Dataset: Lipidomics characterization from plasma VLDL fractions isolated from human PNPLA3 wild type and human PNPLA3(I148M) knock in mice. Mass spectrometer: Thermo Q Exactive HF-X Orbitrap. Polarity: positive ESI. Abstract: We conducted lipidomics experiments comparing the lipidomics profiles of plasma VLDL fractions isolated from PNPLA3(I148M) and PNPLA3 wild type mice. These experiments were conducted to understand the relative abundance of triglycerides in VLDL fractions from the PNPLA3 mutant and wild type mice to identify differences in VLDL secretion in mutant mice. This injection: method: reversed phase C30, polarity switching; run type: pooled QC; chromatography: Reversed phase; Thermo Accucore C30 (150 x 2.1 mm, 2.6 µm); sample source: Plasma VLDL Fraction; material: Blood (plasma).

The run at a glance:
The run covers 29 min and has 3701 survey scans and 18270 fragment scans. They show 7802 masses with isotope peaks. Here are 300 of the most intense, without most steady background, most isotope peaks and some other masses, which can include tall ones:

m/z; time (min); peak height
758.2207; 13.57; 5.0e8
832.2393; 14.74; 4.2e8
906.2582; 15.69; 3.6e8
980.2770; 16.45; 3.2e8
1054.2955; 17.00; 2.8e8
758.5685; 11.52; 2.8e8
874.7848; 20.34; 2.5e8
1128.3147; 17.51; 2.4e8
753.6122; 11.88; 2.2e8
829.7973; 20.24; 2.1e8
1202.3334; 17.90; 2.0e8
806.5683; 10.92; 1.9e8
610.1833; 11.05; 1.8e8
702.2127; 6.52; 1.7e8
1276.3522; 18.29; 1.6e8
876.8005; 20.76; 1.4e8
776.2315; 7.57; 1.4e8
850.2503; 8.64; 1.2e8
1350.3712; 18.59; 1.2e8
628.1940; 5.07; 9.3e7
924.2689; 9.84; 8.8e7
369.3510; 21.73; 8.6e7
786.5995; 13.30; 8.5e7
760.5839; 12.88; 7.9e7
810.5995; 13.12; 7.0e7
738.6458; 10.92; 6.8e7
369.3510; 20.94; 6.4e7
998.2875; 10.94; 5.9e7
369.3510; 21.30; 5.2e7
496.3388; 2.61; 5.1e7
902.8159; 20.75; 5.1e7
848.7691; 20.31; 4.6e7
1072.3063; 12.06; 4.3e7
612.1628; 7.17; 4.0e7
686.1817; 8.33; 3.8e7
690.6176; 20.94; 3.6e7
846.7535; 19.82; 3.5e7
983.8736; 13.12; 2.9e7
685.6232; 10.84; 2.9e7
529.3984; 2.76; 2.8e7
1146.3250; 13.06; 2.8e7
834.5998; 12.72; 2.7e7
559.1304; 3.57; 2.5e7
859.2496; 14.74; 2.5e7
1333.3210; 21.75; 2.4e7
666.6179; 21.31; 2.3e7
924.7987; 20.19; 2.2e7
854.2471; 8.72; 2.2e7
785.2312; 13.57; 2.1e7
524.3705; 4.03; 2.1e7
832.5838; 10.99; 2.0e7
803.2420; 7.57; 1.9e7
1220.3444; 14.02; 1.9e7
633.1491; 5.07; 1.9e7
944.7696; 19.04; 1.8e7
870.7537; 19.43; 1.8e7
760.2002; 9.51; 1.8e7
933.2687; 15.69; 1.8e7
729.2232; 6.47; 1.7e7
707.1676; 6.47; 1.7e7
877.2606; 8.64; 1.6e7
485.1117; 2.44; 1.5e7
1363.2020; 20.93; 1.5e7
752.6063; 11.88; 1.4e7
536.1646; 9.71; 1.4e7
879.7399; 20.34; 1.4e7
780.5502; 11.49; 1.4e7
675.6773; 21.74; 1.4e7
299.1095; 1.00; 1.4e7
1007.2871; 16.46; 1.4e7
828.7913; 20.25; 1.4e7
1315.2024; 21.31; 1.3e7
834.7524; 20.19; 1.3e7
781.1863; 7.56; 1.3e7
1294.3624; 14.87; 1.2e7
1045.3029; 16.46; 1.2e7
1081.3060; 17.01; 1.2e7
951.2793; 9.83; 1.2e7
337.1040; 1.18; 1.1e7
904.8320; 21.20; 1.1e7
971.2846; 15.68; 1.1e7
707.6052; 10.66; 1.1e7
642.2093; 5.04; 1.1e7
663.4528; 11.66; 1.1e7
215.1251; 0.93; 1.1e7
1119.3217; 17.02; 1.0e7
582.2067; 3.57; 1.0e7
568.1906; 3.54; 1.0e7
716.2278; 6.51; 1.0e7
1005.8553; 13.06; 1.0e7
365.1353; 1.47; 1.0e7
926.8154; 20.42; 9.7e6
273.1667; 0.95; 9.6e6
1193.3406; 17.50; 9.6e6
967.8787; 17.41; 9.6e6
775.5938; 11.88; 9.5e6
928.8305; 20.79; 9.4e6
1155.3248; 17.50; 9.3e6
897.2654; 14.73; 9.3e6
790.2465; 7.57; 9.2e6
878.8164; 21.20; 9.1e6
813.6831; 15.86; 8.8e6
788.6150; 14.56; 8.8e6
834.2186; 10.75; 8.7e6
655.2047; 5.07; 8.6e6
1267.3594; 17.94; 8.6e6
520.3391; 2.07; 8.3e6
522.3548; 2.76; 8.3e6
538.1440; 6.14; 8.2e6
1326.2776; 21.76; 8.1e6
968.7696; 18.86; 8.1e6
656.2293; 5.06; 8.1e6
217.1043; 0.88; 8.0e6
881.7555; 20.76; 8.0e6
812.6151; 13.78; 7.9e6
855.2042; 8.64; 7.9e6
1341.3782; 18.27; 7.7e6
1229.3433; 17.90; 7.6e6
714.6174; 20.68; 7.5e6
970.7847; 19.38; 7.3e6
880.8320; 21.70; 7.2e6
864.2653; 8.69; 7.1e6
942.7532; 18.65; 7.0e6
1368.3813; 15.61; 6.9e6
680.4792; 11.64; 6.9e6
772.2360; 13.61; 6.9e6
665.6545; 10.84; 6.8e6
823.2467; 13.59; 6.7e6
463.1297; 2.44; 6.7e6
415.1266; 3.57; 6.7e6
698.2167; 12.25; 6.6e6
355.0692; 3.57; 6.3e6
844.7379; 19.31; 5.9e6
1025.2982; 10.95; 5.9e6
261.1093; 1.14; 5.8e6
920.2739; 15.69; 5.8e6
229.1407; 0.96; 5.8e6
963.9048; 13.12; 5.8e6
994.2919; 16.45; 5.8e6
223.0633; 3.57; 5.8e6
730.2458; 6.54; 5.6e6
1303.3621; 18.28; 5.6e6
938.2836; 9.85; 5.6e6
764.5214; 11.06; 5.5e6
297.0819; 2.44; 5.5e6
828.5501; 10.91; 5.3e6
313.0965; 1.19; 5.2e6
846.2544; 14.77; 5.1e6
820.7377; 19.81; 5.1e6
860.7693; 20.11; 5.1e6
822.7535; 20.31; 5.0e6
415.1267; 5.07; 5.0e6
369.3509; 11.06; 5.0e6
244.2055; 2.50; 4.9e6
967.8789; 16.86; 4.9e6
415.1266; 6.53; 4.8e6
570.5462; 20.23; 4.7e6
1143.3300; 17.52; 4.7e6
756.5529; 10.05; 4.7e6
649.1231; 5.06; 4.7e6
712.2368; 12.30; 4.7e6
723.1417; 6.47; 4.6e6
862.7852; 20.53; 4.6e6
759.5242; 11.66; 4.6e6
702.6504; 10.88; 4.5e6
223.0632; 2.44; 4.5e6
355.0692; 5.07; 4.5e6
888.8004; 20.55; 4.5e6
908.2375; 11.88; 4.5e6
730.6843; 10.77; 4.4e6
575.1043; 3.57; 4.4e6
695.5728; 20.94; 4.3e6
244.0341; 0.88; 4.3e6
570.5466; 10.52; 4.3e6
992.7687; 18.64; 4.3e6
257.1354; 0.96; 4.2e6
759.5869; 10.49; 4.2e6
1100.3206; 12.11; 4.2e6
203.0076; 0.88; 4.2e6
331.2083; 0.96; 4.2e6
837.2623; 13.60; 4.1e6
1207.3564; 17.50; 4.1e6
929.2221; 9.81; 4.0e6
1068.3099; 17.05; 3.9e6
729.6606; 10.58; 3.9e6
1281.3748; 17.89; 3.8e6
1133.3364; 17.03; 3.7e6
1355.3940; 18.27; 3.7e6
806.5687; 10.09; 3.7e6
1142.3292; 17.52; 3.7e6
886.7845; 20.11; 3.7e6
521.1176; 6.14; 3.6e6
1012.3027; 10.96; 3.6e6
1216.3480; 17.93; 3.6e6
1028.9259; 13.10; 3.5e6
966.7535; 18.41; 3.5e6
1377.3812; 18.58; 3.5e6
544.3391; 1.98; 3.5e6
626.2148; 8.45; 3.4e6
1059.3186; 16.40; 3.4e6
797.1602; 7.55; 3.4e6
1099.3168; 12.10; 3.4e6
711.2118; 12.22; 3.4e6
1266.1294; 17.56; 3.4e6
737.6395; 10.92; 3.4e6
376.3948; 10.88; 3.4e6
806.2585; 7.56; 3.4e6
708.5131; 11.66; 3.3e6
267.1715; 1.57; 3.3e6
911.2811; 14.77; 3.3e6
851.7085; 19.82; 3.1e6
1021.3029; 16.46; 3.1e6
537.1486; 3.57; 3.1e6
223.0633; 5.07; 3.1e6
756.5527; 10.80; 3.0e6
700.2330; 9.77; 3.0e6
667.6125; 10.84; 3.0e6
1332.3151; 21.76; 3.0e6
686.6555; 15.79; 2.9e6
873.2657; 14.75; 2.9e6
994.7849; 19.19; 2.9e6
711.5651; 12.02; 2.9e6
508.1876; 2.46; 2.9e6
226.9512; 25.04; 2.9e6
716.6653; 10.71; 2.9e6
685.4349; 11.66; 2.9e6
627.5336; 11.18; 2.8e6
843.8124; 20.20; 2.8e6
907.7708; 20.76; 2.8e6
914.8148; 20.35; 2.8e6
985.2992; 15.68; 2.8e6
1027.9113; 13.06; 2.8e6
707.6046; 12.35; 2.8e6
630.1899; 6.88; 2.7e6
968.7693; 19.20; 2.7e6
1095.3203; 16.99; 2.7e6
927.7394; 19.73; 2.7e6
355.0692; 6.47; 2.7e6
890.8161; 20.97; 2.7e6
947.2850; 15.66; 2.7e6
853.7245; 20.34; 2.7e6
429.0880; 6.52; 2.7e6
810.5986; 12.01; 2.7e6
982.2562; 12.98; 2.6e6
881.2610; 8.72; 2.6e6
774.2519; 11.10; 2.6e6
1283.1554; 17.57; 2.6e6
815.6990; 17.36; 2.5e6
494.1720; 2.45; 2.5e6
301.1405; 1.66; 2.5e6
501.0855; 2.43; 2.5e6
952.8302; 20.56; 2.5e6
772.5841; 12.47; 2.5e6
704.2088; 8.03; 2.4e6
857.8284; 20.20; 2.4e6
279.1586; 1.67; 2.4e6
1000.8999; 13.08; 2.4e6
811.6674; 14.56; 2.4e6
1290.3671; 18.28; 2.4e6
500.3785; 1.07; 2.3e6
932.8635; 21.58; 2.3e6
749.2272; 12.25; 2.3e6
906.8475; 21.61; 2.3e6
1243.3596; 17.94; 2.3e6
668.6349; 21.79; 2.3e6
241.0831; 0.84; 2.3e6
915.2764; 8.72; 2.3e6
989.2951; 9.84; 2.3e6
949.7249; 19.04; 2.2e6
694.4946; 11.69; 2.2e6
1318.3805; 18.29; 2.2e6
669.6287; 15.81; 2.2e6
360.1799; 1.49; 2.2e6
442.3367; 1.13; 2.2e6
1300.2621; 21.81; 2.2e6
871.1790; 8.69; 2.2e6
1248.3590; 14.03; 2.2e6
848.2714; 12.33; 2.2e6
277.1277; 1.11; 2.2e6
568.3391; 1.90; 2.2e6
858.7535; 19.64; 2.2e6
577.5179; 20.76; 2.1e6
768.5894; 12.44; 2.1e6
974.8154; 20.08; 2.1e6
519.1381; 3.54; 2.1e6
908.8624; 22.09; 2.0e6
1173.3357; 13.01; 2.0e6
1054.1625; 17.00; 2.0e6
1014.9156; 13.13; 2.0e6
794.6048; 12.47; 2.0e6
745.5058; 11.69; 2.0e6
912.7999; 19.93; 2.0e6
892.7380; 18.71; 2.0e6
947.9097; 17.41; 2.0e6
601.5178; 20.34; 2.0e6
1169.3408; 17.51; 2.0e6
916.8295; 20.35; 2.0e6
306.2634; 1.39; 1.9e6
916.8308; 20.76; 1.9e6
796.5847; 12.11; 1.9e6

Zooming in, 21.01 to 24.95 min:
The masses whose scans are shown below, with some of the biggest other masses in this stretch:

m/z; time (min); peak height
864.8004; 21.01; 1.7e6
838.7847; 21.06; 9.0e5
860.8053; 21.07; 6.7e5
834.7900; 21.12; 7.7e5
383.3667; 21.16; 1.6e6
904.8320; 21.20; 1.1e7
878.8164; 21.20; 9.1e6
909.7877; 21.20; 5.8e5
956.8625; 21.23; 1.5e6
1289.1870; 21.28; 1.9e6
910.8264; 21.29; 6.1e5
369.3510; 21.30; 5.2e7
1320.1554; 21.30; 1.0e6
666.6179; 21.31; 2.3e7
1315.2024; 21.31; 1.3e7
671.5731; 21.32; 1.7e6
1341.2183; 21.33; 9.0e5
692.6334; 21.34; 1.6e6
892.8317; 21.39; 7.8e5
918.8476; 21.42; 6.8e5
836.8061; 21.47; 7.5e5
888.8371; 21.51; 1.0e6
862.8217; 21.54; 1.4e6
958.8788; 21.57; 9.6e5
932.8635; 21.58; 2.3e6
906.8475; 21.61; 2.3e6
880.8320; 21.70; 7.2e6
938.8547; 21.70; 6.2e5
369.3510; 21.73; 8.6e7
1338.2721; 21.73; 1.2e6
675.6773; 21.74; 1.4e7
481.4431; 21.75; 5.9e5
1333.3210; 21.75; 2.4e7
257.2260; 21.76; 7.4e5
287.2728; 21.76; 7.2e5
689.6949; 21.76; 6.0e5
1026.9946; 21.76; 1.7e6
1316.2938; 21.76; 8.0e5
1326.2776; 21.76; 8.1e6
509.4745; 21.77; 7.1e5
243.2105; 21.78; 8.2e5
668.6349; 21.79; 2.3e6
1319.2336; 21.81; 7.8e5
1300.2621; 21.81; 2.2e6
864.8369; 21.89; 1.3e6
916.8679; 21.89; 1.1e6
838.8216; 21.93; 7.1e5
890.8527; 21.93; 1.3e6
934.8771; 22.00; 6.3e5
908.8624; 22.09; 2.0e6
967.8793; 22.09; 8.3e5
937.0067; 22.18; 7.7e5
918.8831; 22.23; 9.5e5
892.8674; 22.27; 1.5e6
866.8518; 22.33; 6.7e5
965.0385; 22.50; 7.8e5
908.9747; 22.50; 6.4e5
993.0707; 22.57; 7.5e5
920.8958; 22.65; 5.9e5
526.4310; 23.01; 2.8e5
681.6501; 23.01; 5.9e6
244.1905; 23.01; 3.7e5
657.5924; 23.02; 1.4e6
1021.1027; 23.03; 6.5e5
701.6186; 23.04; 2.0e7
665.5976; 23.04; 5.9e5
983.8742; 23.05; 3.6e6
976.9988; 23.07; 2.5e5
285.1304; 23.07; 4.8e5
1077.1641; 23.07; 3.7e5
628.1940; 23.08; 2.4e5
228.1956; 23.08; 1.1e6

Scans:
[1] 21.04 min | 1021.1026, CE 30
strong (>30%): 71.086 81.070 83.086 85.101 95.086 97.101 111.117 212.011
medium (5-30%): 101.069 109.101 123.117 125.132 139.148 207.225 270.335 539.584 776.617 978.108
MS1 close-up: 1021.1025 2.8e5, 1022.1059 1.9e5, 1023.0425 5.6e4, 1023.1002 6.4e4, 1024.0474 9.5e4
Fragments with one fitting formula: 139.148 C10H19+, 125.132 C9H17+, 123.117 C9H15+, 111.117 C8H15+, 109.101 C8H13+, 97.101 C7H13+, 95.086 C7H11+, 85.101 C6H13+, 83.086 C6H11+, 81.070 C6H9+, 71.086 C5H11+.

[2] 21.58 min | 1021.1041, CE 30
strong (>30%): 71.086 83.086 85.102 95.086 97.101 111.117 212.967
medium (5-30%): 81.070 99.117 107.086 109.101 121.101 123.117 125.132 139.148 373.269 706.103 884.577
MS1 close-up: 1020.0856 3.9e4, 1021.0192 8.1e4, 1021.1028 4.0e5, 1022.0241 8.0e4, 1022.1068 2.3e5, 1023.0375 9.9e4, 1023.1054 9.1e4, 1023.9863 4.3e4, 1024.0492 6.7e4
Fragments with one fitting formula: 139.148 C10H19+, 125.132 C9H17+, 123.117 C9H15+, 121.101 C9H13+, 111.117 C8H15+, 109.101 C8H13+, 107.086 C8H11+, 99.117 C7H15+, 97.101 C7H13+, 95.086 C7H11+, 85.102 C6H13+, 83.086 C6H11+, 81.070 C6H9+, 71.086 C5H11+.

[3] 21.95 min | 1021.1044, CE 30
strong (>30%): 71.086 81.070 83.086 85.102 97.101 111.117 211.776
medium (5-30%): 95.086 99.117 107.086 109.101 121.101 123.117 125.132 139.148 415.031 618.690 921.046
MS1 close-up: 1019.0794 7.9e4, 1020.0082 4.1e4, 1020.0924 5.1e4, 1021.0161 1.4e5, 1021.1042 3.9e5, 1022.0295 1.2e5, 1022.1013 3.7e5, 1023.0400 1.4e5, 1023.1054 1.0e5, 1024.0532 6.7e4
Fragments with one fitting formula: 125.132 C9H17+, 123.117 C9H15+, 121.101 C9H13+, 111.117 C8H15+, 109.101 C8H13+, 107.086 C8H11+, 99.117 C7H15+, 97.101 C7H13+, 95.086 C7H11+, 85.102 C6H13+, 83.086 C6H11+, 81.070 C6H9+, 71.086 C5H11+.

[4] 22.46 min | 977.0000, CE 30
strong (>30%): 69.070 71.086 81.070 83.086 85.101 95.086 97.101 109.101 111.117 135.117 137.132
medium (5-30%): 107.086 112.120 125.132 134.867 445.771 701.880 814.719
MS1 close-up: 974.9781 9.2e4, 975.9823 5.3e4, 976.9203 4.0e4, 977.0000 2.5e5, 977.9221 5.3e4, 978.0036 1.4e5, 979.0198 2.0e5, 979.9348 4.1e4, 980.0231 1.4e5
Fragments with one fitting formula: 137.132 C10H17+, 135.117 C10H15+, 125.132 C9H17+, 111.117 C8H15+, 109.101 C8H13+, 107.086 C8H11+, 97.101 C7H13+, 95.086 C7H11+, 85.101 C6H13+, 83.086 C6H11+, 81.070 C6H9+, 71.086 C5H11+, 69.070 C5H9+.

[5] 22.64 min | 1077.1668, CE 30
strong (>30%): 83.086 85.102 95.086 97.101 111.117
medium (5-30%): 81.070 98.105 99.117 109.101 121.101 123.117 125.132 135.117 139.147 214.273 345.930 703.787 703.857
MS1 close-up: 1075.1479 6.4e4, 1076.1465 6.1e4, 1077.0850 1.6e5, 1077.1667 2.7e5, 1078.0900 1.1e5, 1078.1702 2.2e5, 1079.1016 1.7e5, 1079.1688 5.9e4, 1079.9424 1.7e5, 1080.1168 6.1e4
Fragments with one fitting formula: 135.117 C10H15+, 125.132 C9H17+, 123.117 C9H15+, 121.101 C9H13+, 111.117 C8H15+, 109.101 C8H13+, 99.117 C7H15+, 97.101 C7H13+, 95.086 C7H11+, 85.102 C6H13+, 83.086 C6H11+, 81.070 C6H9+.

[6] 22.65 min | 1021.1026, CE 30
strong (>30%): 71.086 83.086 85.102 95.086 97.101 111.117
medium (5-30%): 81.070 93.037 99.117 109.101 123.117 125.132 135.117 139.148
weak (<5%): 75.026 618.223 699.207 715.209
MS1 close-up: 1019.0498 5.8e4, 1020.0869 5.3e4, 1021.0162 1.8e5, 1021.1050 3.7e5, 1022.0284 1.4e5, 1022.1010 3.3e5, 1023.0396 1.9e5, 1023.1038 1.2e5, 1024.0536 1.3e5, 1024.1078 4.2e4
Fragments with one fitting formula: 139.148 C10H19+, 135.117 C10H15+, 125.132 C9H17+, 123.117 C9H15+, 111.117 C8H15+, 109.101 C8H13+, 99.117 C7H15+, 97.101 C7H13+, 95.086 C7H11+, 85.102 C6H13+, 83.086 C6H11+, 81.070 C6H9+, 71.086 C5H11+.

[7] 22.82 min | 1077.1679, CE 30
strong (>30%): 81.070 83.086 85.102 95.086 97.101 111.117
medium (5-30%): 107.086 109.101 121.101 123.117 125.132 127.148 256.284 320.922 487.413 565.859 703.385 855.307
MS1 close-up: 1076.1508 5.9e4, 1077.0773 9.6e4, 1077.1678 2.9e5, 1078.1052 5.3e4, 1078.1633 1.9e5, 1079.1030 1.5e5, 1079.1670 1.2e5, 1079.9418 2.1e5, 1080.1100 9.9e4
Fragments with one fitting formula: 127.148 C9H19+, 125.132 C9H17+, 123.117 C9H15+, 121.101 C9H13+, 111.117 C8H15+, 109.101 C8H13+, 107.086 C8H11+, 97.101 C7H13+, 95.086 C7H11+, 85.102 C6H13+, 83.086 C6H11+, 81.070 C6H9+.

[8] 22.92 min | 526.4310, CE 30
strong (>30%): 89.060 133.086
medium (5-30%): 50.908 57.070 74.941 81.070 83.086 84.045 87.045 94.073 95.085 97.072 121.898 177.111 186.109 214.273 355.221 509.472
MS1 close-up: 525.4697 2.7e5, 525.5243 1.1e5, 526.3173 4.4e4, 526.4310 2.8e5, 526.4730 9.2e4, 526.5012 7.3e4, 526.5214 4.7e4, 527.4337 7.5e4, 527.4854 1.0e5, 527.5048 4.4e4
Best ion formula, uncertain: C27H60NO8+. This spectrum alone may not be enough to confirm it. (p = 0.77).
Possible structures for C27H56O8 [M+NH4]+ (probability):
  13% CCCCCCCCCCCCCOCCOCCOCCOCCOCCOCCOCCO
  10% CC(C)CCCCCCCCCCOCCOCCOCCOCCOCCOCCOCCO
  77% not listed
Peak assignments:
  57.070 C4H9+
  81.070 C6H9+
  83.086 C6H11+
  87.045 C4H7O2+
  95.085 C7H11+

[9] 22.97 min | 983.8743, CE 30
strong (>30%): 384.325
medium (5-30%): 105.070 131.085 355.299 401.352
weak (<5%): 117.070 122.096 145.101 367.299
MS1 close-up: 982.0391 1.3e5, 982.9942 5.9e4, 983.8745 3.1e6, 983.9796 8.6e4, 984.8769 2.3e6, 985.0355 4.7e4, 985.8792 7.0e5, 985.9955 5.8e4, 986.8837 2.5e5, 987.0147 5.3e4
Fragments with one fitting formula: 131.085 C10H11+, 105.070 C8H9+.

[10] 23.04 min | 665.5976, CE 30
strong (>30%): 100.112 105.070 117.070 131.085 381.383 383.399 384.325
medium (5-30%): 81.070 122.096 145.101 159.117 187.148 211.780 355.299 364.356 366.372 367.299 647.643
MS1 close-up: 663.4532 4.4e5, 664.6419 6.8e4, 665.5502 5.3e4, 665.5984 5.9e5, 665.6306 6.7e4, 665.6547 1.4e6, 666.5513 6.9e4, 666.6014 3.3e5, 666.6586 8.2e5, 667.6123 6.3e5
Fragments with one fitting formula: 159.117 C12H15+, 145.101 C11H13+, 131.085 C10H11+, 122.096 C8H12N+, 117.070 C9H9+, 105.070 C8H9+, 100.112 C6H14N+, 81.070 C6H9+. The spectrum may be mixed.

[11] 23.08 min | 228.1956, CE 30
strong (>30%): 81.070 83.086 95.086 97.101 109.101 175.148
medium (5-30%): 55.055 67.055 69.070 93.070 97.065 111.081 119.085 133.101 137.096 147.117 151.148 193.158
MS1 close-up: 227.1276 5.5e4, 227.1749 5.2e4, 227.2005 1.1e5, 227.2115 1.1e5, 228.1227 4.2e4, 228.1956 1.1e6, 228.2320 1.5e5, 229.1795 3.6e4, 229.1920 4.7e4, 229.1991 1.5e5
The ion is C13H26NO2+. (p = 1.00).
Peak assignments:
  55.055 C4H7+ (loss of C9H19NO2)
  67.055 C5H7+ (loss of C8H19NO2)
  69.070 C5H9+ (loss of C8H17NO2)
  81.070 C6H9+ (loss of C7H17NO2)
  83.086 C6H11+ (loss of C7H15NO2)
  93.070 C7H9+
  95.086 C7H11+ (loss of C6H15NO2)
  97.065 C6H9O+ (loss of C7H17NO)
  97.101 C7H13+ (loss of C6H13NO2)
  109.101 C8H13+ (loss of C5H13NO2)
  111.081 C7H11O+ (loss of C6H15NO)
  119.085 C9H11+
  133.101 C10H13+
  147.117 C11H15+
  151.148 C11H19+ (loss of C2H7NO2)
  175.148 C13H19+ (loss of 2 H2O + NH3)
  193.158 C13H21O+ (loss of H2O + NH3)

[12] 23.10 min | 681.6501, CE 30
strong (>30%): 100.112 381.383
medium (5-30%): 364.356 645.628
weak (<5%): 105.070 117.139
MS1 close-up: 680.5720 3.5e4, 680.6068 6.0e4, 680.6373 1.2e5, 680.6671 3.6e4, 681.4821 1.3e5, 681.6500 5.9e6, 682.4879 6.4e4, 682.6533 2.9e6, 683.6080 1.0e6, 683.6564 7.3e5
The ion is C42H85N2O4+.

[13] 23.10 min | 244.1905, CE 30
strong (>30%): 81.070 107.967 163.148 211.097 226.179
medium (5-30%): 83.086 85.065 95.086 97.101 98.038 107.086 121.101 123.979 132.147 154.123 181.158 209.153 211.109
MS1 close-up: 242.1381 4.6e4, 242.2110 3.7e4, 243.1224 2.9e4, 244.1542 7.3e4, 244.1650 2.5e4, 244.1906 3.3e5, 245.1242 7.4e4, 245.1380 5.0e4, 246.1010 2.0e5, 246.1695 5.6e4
The ion is C13H26NO3+. (p = 0.96).
Possible structures for C13H25NO3 [M+H]+ (probability):
  17% N-Undecanoylglycine, CCCCCCCCCCC(=O)NCC(=O)O
  83% not listed
Peak assignments:
  81.070 C6H9+ (loss of C7H17NO3)
  83.086 C6H11+ (loss of C7H15NO3)
  85.065 C5H9O+ (loss of C8H17NO2)
  95.086 C7H11+ (loss of C6H15NO3)
  97.101 C7H13+ (loss of C6H13NO3)
  107.086 C8H11+
  121.101 C9H13+
  154.123 C9H16NO+ (loss of C4H10O2)
  163.148 C12H19+
  181.158 C12H21O+ (loss of CH5NO2)
  209.153 C13H21O2+ (loss of H2O + NH3)
  226.179 C13H24NO2+ (loss of H2O)

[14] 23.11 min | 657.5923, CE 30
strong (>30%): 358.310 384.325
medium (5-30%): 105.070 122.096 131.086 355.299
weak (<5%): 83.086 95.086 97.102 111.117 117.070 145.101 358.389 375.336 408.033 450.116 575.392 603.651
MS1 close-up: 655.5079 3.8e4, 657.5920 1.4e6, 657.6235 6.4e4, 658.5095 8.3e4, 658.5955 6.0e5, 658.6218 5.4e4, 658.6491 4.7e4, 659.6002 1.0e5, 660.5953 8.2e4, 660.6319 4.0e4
Best ion formula, uncertain: C42H77N2O3+.

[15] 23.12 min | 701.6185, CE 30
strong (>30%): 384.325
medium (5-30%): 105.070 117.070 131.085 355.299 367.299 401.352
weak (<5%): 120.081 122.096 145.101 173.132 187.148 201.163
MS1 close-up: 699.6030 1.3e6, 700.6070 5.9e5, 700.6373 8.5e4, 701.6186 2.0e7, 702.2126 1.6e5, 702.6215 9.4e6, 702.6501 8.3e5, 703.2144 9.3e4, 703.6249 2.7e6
Best ion formula, uncertain: C44H81N2O4+. (p = 0.67). Likely class: Fatty Acyls.
Possible structures for C44H80N2O4 [M+H]+ (probability):
  51% CCCCCCC(O)CCCCCCCCCCC(=O)NCc1cccc(CNC(=O)CCCCCCCCCCC(O)CCCCCC)c1
  49% not listed
Peak assignments:
  105.070 C8H9+
  117.070 C9H9+
  122.096 C8H12N+
  131.085 C10H11+
  145.101 C11H13+
  367.299 C26H39O+

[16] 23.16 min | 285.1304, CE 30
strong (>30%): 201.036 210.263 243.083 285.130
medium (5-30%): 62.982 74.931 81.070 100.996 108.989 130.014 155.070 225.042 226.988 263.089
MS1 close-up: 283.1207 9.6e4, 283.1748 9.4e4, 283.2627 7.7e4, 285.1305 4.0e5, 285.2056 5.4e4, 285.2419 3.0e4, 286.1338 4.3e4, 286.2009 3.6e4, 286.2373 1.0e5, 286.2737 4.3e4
Neutral losses: C3H6 to 243.083. Fragments with one fitting formula: 81.070 C6H9+.

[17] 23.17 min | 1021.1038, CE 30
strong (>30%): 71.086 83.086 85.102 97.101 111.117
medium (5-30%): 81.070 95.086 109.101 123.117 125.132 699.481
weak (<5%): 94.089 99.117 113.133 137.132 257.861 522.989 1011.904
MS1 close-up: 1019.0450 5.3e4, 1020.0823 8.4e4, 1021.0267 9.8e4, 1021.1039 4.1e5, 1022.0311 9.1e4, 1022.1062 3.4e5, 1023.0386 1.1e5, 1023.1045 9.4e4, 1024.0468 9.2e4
Fragments with one fitting formula: 125.132 C9H17+, 123.117 C9H15+, 111.117 C8H15+, 109.101 C8H13+, 97.101 C7H13+, 95.086 C7H11+, 85.102 C6H13+, 83.086 C6H11+, 81.070 C6H9+, 71.086 C5H11+.

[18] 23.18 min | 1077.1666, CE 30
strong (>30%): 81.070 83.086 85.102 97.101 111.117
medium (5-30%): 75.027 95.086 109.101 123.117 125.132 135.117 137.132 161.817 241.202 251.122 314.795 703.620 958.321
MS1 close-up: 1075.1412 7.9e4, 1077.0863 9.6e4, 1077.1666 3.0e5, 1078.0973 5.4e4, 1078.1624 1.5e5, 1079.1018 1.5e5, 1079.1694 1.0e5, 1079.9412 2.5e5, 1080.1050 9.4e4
Fragments with one fitting formula: 135.117 C10H15+, 125.132 C9H17+, 123.117 C9H15+, 111.117 C8H15+, 109.101 C8H13+, 97.101 C7H13+, 95.086 C7H11+, 85.102 C6H13+, 83.086 C6H11+, 81.070 C6H9+.

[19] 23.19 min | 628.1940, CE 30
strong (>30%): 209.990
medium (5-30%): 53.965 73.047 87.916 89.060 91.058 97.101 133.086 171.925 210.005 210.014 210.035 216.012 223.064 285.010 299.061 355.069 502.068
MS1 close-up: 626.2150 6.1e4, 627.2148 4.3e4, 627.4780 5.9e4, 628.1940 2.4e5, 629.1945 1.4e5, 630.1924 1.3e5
Fragments with one fitting formula: 133.086 C6H13O3+, 97.101 C7H13+, 89.060 C4H9O2+.

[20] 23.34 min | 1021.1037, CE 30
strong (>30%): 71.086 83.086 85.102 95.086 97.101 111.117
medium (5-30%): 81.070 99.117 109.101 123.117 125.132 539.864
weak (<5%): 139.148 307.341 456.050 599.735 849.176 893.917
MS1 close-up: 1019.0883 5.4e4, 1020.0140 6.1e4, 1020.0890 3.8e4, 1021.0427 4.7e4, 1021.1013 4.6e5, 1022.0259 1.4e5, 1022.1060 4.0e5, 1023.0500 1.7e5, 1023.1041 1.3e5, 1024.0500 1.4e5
Fragments with one fitting formula: 125.132 C9H17+, 123.117 C9H15+, 111.117 C8H15+, 109.101 C8H13+, 99.117 C7H15+, 97.101 C7H13+, 95.086 C7H11+, 85.102 C6H13+, 83.086 C6H11+, 81.070 C6H9+, 71.086 C5H11+.

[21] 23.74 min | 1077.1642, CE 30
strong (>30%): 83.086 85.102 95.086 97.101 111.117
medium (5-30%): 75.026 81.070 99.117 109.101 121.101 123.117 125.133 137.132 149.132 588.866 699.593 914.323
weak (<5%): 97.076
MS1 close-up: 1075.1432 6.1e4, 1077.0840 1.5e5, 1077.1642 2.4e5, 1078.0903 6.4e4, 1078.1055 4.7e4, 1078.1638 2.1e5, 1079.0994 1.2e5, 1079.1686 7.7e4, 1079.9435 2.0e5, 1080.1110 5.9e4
Fragments with one fitting formula: 125.133 C9H17+, 123.117 C9H15+, 121.101 C9H13+, 111.117 C8H15+, 109.101 C8H13+, 99.117 C7H15+, 97.101 C7H13+, 95.086 C7H11+, 85.102 C6H13+, 83.086 C6H11+, 81.070 C6H9+.

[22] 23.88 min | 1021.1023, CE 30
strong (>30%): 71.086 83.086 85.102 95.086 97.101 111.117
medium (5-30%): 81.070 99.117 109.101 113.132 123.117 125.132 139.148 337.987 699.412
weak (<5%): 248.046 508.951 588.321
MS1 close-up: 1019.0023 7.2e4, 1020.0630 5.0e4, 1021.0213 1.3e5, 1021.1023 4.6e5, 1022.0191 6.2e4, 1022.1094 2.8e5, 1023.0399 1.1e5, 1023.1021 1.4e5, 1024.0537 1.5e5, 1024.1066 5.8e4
Fragments with one fitting formula: 139.148 C10H19+, 125.132 C9H17+, 123.117 C9H15+, 113.132 C8H17+, 111.117 C8H15+, 109.101 C8H13+, 99.117 C7H15+, 97.101 C7H13+, 95.086 C7H11+, 85.102 C6H13+, 83.086 C6H11+, 81.070 C6H9+, 71.086 C5H11+.

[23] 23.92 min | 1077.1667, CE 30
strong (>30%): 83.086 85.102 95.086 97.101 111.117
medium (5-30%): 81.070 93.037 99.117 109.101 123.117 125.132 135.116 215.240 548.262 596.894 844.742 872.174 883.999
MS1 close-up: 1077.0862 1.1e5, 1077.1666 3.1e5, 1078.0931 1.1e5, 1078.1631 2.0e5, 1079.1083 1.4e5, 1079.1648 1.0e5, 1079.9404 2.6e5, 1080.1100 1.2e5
Fragments with one fitting formula: 125.132 C9H17+, 123.117 C9H15+, 111.117 C8H15+, 109.101 C8H13+, 99.117 C7H15+, 97.101 C7H13+, 95.086 C7H11+, 85.102 C6H13+, 83.086 C6H11+, 81.070 C6H9+.

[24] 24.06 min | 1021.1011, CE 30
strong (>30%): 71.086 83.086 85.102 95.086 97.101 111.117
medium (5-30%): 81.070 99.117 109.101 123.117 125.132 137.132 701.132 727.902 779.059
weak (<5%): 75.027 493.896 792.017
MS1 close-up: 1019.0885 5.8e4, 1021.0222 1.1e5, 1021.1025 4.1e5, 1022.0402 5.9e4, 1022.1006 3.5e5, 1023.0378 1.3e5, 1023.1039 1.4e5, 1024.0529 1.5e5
Fragments with one fitting formula: 137.132 C10H17+, 125.132 C9H17+, 123.117 C9H15+, 111.117 C8H15+, 109.101 C8H13+, 99.117 C7H15+, 97.101 C7H13+, 95.086 C7H11+, 85.102 C6H13+, 83.086 C6H11+, 81.070 C6H9+, 71.086 C5H11+.

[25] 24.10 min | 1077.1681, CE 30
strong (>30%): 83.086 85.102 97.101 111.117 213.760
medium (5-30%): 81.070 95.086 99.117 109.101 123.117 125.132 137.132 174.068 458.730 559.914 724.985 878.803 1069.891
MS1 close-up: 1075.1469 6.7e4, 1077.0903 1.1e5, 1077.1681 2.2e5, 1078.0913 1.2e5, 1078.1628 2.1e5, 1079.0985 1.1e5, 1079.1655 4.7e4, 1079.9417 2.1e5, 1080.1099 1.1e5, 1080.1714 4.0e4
Fragments with one fitting formula: 137.132 C10H17+, 125.132 C9H17+, 123.117 C9H15+, 111.117 C8H15+, 109.101 C8H13+, 99.117 C7H15+, 97.101 C7H13+, 95.086 C7H11+, 85.102 C6H13+, 83.086 C6H11+, 81.070 C6H9+.

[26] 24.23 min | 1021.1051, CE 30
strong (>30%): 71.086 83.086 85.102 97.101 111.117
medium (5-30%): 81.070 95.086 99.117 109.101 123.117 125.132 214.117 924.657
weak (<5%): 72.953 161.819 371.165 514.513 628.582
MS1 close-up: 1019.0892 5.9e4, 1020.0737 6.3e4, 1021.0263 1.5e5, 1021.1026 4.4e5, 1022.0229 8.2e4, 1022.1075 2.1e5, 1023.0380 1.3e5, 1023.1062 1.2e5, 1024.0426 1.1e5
Fragments with one fitting formula: 125.132 C9H17+, 123.117 C9H15+, 111.117 C8H15+, 109.101 C8H13+, 99.117 C7H15+, 97.101 C7H13+, 95.086 C7H11+, 85.102 C6H13+, 83.086 C6H11+, 81.070 C6H9+, 71.086 C5H11+.

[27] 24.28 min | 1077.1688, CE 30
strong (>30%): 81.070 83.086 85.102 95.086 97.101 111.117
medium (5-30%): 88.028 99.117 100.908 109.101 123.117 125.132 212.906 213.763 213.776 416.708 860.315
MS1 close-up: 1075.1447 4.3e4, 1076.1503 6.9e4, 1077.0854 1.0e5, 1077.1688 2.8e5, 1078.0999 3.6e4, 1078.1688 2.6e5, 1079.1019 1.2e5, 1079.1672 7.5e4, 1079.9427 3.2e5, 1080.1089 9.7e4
Fragments with one fitting formula: 125.132 C9H17+, 123.117 C9H15+, 111.117 C8H15+, 109.101 C8H13+, 99.117 C7H15+, 97.101 C7H13+, 95.086 C7H11+, 85.102 C6H13+, 83.086 C6H11+, 81.070 C6H9+.

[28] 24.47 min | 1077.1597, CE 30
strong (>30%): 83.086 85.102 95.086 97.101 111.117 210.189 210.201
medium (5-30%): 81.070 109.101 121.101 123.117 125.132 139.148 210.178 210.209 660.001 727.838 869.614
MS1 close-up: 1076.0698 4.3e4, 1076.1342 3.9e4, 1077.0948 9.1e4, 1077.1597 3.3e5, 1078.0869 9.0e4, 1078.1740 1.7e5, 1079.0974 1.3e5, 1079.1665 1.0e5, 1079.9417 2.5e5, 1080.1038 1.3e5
Fragments with one fitting formula: 139.148 C10H19+, 125.132 C9H17+, 123.117 C9H15+, 121.101 C9H13+, 111.117 C8H15+, 109.101 C8H13+, 97.101 C7H13+, 95.086 C7H11+, 85.102 C6H13+, 83.086 C6H11+, 81.070 C6H9+.

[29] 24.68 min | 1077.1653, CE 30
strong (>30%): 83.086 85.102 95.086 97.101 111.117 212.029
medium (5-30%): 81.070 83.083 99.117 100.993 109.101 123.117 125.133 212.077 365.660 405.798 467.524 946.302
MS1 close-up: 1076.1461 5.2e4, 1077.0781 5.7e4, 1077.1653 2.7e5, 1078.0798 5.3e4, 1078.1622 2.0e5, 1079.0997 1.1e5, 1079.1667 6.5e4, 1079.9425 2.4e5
Fragments with one fitting formula: 125.133 C9H17+, 123.117 C9H15+, 111.117 C8H15+, 109.101 C8H13+, 99.117 C7H15+, 97.101 C7H13+, 95.086 C7H11+, 85.102 C6H13+, 83.086 C6H11+, 81.070 C6H9+.

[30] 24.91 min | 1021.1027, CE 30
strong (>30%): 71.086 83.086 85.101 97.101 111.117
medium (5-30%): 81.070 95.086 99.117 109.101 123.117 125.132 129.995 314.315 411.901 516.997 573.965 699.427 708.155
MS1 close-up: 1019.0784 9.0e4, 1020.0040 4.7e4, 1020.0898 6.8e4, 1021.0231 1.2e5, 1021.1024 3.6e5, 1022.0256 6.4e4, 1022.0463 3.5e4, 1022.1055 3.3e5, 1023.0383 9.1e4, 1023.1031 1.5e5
Fragments with one fitting formula: 125.132 C9H17+, 123.117 C9H15+, 111.117 C8H15+, 109.101 C8H13+, 99.117 C7H15+, 97.101 C7H13+, 95.086 C7H11+, 85.101 C6H13+, 83.086 C6H11+, 81.070 C6H9+, 71.086 C5H11+.

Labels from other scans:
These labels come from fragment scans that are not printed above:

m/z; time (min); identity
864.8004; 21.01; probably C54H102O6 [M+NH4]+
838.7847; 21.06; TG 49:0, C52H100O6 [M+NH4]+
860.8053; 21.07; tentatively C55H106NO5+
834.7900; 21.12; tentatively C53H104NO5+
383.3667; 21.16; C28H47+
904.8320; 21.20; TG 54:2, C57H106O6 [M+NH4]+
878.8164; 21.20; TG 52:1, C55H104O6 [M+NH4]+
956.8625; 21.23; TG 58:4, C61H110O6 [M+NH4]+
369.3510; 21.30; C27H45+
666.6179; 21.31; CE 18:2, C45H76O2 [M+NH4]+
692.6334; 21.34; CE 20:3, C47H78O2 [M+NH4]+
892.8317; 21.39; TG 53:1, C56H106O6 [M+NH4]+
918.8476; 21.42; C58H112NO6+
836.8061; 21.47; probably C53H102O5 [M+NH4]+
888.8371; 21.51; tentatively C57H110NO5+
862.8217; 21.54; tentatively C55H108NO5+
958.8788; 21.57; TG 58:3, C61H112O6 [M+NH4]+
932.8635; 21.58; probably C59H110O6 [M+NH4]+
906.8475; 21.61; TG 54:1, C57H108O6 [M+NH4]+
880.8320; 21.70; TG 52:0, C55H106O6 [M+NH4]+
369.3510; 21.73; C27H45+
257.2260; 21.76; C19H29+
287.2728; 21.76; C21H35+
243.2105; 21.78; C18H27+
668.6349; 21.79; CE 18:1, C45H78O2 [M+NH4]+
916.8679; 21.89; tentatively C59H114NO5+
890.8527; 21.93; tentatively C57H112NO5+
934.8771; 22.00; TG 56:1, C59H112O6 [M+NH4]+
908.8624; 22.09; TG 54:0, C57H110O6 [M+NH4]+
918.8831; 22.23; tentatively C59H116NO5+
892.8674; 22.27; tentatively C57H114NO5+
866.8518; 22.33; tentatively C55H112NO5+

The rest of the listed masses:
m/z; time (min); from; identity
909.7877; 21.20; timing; probably [M+Na]+ of the molecule that gives 904.8320 (TG 54:2)
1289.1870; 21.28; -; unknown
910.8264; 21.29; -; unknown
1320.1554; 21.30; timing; probably [2M+Na]+ of the molecule that gives 666.6179 (CE 18:2)
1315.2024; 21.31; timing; probably [2M+NH4]+ of the molecule that gives 666.6179 (CE 18:2)
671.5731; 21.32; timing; probably [M+Na]+ of the molecule that gives 666.6179 (CE 18:2)
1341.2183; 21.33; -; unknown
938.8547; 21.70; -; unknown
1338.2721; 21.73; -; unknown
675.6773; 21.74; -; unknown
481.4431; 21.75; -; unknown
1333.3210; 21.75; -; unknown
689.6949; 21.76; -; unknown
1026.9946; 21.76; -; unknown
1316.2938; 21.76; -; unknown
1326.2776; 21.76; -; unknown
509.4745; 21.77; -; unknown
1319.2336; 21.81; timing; probably [2M+NH4]+ of the molecule that gives 668.6349 (CE 18:1)
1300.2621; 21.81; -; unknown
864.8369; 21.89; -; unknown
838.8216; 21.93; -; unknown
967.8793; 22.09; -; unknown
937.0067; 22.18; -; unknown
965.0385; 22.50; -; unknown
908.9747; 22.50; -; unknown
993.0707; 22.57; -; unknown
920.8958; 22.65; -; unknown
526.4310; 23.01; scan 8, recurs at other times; tentatively C27H60NO8+ (perhaps background, or a peak's tail)
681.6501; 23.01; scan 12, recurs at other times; probably C42H85N2O4+ (perhaps background, or a peak's tail)
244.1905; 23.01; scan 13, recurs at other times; C13H26NO3+ (perhaps background, or a peak's tail)
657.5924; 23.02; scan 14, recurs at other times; tentatively C42H77N2O3+ (perhaps background, or a peak's tail)
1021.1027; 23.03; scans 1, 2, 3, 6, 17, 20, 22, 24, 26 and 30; unknown
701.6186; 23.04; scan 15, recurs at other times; tentatively C44H81N2O4+ (perhaps background, or a peak's tail)
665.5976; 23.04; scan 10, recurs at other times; unknown (perhaps background, or a peak's tail)
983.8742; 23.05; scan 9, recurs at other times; unknown (perhaps background, or a peak's tail)
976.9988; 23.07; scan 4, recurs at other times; unknown (perhaps background, or a peak's tail)
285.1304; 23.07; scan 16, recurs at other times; unknown (perhaps background, or a peak's tail)
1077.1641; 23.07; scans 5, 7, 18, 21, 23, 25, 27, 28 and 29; unknown
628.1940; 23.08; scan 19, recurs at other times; unknown (perhaps background, or a peak's tail)
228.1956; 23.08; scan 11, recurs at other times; C13H26NO2+ (perhaps background, or a peak's tail)

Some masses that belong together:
- At 21.20 min, 2 masses probably come from one molecule, TG 54:2 (C57H106O6): 904.8320 [M+NH4]+ and 909.7877 [M+Na]+.
- At 21.31 min, 4 masses probably come from one molecule, CE 18:2 (C45H76O2): 666.6179 [M+NH4]+, 671.5731 [M+Na]+, 1320.1554 [2M+Na]+ and 1315.2024 [2M+NH4]+.
- At 21.79 min, 2 masses probably come from one molecule, CE 18:1 (C45H78O2): 668.6349 [M+NH4]+ and 1319.2336 [2M+NH4]+.